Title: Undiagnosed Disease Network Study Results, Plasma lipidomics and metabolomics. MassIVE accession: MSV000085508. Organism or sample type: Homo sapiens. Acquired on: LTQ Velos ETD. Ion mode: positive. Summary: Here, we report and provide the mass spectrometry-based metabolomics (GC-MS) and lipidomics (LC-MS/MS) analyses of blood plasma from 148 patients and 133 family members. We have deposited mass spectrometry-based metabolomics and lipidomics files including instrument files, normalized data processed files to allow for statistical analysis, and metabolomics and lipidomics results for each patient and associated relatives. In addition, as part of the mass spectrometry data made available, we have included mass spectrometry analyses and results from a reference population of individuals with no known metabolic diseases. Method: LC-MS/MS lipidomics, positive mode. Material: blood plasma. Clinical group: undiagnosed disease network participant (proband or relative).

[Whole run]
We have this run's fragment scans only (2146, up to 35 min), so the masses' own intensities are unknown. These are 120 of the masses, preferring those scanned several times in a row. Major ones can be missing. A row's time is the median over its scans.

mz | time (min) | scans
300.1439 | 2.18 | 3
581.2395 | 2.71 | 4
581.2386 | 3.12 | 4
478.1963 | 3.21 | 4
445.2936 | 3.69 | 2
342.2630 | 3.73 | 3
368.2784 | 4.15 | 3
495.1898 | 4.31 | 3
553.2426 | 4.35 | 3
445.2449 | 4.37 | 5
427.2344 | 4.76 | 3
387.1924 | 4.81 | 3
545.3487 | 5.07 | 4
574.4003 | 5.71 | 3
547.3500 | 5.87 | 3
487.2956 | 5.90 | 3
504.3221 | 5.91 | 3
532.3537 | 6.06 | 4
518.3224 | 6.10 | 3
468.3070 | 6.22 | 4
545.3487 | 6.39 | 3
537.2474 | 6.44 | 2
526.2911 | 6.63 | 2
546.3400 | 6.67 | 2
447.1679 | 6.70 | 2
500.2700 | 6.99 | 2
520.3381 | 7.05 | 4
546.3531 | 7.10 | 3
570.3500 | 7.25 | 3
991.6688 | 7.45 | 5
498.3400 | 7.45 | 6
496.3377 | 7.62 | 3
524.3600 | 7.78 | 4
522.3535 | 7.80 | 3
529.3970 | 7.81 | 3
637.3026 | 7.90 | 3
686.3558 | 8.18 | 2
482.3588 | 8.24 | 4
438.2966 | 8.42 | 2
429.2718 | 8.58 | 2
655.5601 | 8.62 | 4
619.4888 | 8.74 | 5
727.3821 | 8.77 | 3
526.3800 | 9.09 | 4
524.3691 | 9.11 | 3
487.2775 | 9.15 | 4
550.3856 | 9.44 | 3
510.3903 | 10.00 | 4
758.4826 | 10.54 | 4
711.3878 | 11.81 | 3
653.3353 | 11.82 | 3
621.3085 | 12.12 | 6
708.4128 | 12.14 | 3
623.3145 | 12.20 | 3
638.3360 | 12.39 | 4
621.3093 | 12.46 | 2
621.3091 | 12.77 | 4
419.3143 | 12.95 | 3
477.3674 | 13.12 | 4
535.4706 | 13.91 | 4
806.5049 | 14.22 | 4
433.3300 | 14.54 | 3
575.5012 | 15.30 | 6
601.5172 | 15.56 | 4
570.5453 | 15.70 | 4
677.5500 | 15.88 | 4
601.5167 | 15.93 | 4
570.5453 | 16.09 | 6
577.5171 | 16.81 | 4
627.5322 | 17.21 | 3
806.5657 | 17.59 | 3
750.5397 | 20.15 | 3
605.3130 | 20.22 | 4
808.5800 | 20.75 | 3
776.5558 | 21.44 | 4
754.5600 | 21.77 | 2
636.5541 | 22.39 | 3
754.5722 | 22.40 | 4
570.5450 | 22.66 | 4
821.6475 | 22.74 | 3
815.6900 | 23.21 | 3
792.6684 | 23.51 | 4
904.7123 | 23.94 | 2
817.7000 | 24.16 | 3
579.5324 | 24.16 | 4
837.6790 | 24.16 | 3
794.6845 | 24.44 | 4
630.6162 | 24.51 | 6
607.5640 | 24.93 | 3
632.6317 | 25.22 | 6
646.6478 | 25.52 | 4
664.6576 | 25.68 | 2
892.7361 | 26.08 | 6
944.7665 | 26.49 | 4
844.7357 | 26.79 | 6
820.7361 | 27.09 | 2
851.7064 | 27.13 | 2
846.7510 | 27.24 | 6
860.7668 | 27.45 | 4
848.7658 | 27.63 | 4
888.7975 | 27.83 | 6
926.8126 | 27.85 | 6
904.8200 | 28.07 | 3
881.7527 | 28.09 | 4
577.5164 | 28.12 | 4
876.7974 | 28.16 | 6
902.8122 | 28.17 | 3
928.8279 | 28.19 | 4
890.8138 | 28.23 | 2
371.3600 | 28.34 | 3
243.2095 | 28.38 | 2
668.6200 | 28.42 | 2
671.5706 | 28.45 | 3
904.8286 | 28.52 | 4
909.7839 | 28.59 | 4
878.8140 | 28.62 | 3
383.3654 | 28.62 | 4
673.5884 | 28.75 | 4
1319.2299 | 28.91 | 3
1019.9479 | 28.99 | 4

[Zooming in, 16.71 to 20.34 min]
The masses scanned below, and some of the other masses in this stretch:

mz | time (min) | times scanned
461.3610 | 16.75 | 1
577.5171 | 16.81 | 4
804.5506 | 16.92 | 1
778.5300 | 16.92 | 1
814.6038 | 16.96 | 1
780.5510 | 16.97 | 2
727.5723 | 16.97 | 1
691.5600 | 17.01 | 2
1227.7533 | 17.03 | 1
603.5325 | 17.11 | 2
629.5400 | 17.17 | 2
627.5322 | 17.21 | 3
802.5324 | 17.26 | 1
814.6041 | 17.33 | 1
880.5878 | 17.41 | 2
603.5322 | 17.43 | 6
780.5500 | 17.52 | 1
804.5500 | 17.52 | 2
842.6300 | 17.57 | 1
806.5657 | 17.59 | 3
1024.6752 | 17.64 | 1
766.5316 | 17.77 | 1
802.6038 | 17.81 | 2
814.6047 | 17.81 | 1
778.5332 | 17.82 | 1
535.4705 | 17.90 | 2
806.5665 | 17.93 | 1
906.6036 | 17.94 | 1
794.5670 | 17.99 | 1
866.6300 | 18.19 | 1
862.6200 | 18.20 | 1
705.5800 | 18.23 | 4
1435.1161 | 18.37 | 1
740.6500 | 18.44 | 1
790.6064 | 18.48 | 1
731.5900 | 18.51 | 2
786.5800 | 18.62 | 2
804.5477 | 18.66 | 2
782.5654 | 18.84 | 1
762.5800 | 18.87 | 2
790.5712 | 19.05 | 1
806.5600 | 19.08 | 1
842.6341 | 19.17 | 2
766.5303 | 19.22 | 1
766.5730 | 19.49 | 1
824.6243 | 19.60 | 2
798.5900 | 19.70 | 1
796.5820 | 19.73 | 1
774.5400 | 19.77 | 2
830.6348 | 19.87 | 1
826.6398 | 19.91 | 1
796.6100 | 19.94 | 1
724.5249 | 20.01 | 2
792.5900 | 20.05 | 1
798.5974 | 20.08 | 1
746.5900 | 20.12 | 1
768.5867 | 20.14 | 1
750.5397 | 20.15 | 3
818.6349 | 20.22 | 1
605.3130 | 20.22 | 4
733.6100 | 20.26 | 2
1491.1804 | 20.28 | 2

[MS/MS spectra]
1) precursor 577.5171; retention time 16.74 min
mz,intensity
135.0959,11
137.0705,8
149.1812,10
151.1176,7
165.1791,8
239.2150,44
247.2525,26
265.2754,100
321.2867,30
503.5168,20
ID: Ion formula C37H69O4+; adduct and structure open. This scan alone may not settle the call.

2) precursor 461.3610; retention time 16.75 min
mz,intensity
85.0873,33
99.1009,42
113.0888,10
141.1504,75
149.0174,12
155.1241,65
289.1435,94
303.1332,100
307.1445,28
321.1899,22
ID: Best ion formula, uncertain: C29H49O4+. This scan alone may not settle the call. Some main peaks are unassigned, so the spectrum may be mixed.

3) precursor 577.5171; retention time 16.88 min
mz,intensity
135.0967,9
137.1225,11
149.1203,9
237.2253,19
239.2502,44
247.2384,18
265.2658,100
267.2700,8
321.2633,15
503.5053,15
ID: Best ion formula, uncertain: C37H69O4+.

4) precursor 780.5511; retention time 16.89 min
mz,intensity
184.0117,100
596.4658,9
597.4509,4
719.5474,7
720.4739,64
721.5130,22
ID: Best ion formula, uncertain: C44H79NO8P+. This scan alone may not settle the call.

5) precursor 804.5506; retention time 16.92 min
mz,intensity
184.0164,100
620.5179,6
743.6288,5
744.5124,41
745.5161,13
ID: Best ion formula, uncertain: C46H79NO8P+. This scan alone may not settle the call.

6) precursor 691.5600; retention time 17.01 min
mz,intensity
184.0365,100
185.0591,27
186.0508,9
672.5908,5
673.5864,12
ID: Reads as inorganic or metal-containing ion. This scan alone may not settle the call. (p = 0.78)

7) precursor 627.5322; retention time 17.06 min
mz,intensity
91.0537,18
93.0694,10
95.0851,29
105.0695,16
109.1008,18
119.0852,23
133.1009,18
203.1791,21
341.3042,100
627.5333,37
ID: Best ion formula, uncertain: C41H71O4+.
Peak assignments:
  m/z 627.5333 C41H71O4+ precursor
  m/z 341.3042 C21H41O3+
  m/z 203.1791 C15H23+
  m/z 133.1009 C10H13+
  m/z 119.0852 C9H11+
  m/z 109.1008 C8H13+
  m/z 105.0695 C8H9+
  m/z 95.0851 C7H11+
  m/z 93.0694 C7H9+
  m/z 91.0537 C7H7+

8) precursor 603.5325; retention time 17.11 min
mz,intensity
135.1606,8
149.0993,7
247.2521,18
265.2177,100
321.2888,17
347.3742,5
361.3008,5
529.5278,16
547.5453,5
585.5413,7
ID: Best ion formula, uncertain: C39H71O4+.

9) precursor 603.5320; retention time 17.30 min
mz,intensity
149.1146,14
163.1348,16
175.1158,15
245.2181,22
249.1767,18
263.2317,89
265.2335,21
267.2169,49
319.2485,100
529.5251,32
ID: Best ion formula, uncertain: C39H71O4+.

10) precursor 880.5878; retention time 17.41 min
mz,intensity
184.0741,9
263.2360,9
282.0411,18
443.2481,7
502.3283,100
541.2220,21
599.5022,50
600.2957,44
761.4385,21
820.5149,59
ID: Best ion formula, uncertain: C45H87NO13P+. This scan alone may not settle the call.

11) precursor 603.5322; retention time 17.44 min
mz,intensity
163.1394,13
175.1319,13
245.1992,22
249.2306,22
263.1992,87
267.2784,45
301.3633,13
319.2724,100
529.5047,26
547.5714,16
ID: Best ion formula, uncertain: C39H71O4+.

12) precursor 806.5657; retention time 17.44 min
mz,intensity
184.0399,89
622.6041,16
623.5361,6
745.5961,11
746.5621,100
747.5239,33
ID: Best ion formula, uncertain: C46H81NO8P+.

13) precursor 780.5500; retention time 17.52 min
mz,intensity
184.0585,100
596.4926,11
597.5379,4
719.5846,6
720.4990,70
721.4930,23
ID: Best ion formula, uncertain: C44H79NO8P+. This scan alone may not settle the call.

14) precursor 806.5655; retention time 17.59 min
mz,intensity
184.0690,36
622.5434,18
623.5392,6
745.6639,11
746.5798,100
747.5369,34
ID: Best ion formula, uncertain: C46H81NO8P+.

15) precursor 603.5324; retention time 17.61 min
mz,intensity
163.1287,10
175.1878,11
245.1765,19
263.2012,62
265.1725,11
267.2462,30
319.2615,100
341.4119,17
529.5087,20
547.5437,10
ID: Best ion formula, uncertain: C39H71O4+.

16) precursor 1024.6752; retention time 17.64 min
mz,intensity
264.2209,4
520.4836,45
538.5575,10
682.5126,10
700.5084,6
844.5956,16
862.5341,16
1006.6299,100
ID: Best ion formula, uncertain: C52H98NO18+. This scan alone may not settle the call. Some main peaks are unassigned, so the spectrum may be mixed.

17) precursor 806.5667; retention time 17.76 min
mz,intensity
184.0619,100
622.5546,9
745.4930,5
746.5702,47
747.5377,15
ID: Best ion formula, uncertain: C46H81NO8P+. This scan alone may not settle the call.

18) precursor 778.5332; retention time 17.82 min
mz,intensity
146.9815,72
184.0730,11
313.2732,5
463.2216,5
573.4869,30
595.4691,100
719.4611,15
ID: Best ion formula, uncertain: C42H78NNaO8P+. (p = 0.51). Class: Glycerophospholipids.
Peak assignments:
  m/z 719.4611 C39H69NaO8P+ (loss of C3H9N)
  m/z 573.4869 C37H65O4+
  m/z 463.2216 C23H37NaO6P+
  m/z 313.2732 C19H37O3+
  m/z 146.9815 C2H5NaO4P+

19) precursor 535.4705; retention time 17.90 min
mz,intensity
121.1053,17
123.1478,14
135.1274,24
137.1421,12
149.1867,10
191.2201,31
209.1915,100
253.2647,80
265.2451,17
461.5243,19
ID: Best ion formula, uncertain: C34H63O4+. This scan alone may not settle the call.

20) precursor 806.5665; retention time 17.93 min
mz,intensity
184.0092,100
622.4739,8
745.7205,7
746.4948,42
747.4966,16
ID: Best ion formula, uncertain: C46H81NO8P+.

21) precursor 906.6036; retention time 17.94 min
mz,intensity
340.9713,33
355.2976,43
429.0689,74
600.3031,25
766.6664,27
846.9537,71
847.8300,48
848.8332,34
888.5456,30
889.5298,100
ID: Best ion formula, uncertain: C47H89NO13P+. This ion alone may not settle the call.

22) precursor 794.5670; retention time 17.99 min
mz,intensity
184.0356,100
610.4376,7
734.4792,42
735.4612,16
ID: Best ion formula, uncertain: C45H81NO8P+. This scan alone may not settle the call. (p = 0.71).
Peak assignments:
  m/z 184.0356 C4H11NO5P+

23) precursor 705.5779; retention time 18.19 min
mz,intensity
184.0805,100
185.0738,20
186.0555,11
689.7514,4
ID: Best ion formula, uncertain: C40H82O7P+. This scan alone may not settle the call. Some main peaks are unassigned, so the spectrum may be mixed.

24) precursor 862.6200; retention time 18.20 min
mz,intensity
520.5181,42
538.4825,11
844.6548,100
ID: Ion formula C46H88NO13+; adduct and structure open. This scan alone may not settle the call. Some main peaks are unassigned, so the spectrum may be mixed.

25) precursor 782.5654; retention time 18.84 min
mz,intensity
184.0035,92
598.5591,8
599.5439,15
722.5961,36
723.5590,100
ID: Best ion formula, uncertain: C44H81NO8P+.

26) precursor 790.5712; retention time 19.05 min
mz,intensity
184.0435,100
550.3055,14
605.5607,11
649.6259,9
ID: Best ion formula, uncertain: C46H81NO7P+. (p = 0.70). Class: Glycerophospholipids. This scan alone may not settle the call.
Peak assignments:
  m/z 550.3055 C30H47O7P+•

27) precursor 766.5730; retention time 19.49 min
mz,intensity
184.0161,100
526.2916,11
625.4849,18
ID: Best ion formula, uncertain: C44H81NO7P+. (p = 0.78). Class: Glycerophospholipids. This scan alone may not settle the call.
Peak assignments:
  m/z 526.2916 C27H45NO7P+
  m/z 184.0161 C7H7NO3P+

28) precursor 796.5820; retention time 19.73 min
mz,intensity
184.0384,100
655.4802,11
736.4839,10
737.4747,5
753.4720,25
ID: C45H83NO8P+; most likely C45H82NO8P as [M+H]+. No structure assigned. (p = 0.83). Class: Glycerophospholipids.
Peak assignments:
  m/z 184.0384 C11H6NO2+

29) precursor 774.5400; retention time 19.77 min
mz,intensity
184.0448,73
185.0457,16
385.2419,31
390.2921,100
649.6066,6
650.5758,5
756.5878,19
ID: Best ion formula, uncertain: C45H77NO7P+. This scan alone may not settle the call.

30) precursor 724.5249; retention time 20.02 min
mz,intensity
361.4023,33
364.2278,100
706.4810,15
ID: Best ion formula, uncertain: C41H75NO7P+. This scan alone may not settle the call.

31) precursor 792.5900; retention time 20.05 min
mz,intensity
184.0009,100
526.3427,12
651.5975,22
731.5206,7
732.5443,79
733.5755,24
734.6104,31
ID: Probably PC O-38:6, C46H82NO7P, as [M+H]+. This scan alone may not settle the call. (p = 0.71).
Peak assignments:
  m/z 733.5755 C44H80NO5P+•
  m/z 732.5443 C44H77O6P+•
  m/z 184.0009 C3H7NO6P+

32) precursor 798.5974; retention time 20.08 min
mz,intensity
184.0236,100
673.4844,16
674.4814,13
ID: Best ion formula, uncertain: C45H85NO8P+.
Peak assignments:
  m/z 184.0236 C7H6NO5+

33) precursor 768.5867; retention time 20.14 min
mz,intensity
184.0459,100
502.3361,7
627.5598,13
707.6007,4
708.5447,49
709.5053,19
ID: Best ion formula, uncertain: C44H83NO7P+.

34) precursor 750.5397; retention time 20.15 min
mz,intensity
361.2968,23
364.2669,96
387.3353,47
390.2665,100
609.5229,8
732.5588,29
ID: Best ion formula, uncertain: C43H77NO7P+.

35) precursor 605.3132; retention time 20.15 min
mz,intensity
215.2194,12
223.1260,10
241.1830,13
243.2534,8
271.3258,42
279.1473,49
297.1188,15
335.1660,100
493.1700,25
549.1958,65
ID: Ion formula C33H51O6P2+; adduct and structure open. This scan alone may not settle the call. Some main peaks are unassigned, so the spectrum may be mixed.

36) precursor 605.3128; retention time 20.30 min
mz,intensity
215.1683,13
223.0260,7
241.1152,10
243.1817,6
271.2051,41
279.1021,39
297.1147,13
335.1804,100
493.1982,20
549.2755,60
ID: Ion formula C33H51O6P2+; adduct and structure open. This scan alone may not settle the call.

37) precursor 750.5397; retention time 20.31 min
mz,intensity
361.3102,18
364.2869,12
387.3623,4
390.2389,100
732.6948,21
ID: Probably PE 38:4, C43H78NO8P, as [M+H-H2O]+. This scan alone may not settle the call. (p = 0.71).
Peak assignments:
  m/z 390.2389 C19H37NO5P+
  m/z 387.3623 C27H47O+
  m/z 361.3102 C24H41O2+

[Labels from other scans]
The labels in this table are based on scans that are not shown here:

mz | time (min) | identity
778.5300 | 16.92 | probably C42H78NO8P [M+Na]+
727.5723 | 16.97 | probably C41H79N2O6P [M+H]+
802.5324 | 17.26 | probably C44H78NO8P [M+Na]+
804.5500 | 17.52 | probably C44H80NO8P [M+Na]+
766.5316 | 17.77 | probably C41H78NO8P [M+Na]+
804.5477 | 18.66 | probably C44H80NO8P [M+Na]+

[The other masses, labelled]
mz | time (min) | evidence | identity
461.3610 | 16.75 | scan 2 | tentatively C29H49O4+ (the spectrum may be mixed)
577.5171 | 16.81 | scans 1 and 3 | probably C37H69O4+
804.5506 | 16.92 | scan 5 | tentatively C46H79NO8P+
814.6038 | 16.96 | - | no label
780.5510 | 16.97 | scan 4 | tentatively C44H79NO8P+
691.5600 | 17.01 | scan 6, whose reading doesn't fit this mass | no label
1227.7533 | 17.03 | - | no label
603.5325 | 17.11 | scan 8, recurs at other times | tentatively C39H71O4+ (perhaps background, or a peak's tail)
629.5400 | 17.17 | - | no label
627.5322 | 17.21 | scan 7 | tentatively C41H71O4+
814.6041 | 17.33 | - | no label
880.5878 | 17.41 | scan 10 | tentatively C45H87NO13P+
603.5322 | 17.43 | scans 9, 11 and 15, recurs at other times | tentatively C39H71O4+ (perhaps background, or a peak's tail)
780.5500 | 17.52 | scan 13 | tentatively C44H79NO8P+
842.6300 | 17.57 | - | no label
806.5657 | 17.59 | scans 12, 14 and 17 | tentatively C46H81NO8P+
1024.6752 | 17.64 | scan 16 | tentatively C52H98NO18+ (the spectrum may be mixed)
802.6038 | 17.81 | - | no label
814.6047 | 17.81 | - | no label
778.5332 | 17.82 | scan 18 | tentatively C42H78NNaO8P+
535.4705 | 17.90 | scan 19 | tentatively C34H63O4+
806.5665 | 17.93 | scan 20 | tentatively C46H81NO8P+
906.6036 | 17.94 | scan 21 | tentatively C47H89NO13P+
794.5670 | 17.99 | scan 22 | tentatively C45H81NO8P+
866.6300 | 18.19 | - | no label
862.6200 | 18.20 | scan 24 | probably C46H88NO13+ (the spectrum may be mixed)
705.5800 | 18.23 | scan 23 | tentatively C40H82O7P+ (the spectrum may be mixed)
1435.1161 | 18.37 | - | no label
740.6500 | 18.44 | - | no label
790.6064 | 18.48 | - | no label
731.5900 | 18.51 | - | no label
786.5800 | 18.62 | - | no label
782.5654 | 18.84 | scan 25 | tentatively C44H81NO8P+
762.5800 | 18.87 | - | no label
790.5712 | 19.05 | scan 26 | tentatively C46H81NO7P+
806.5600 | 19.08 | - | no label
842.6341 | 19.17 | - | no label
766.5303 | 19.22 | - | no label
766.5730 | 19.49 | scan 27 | tentatively C44H81NO7P+
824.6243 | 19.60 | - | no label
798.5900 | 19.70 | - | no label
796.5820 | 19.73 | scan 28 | probably C45H82NO8P [M+H]+
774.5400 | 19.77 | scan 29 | tentatively C45H77NO7P+
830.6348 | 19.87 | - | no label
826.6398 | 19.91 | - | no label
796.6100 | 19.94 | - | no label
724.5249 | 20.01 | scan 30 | tentatively C41H75NO7P+
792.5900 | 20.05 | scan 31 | likely PC O-38:6, C46H82NO7P [M+H]+
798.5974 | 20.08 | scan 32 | tentatively C45H85NO8P+
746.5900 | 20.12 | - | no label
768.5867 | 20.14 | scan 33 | tentatively C44H83NO7P+
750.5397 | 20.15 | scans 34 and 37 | likely PE 38:4, C43H78NO8P [M+H-H2O]+
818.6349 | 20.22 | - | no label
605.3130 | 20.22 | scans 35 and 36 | probably C33H51O6P2+ (the spectrum may be mixed)
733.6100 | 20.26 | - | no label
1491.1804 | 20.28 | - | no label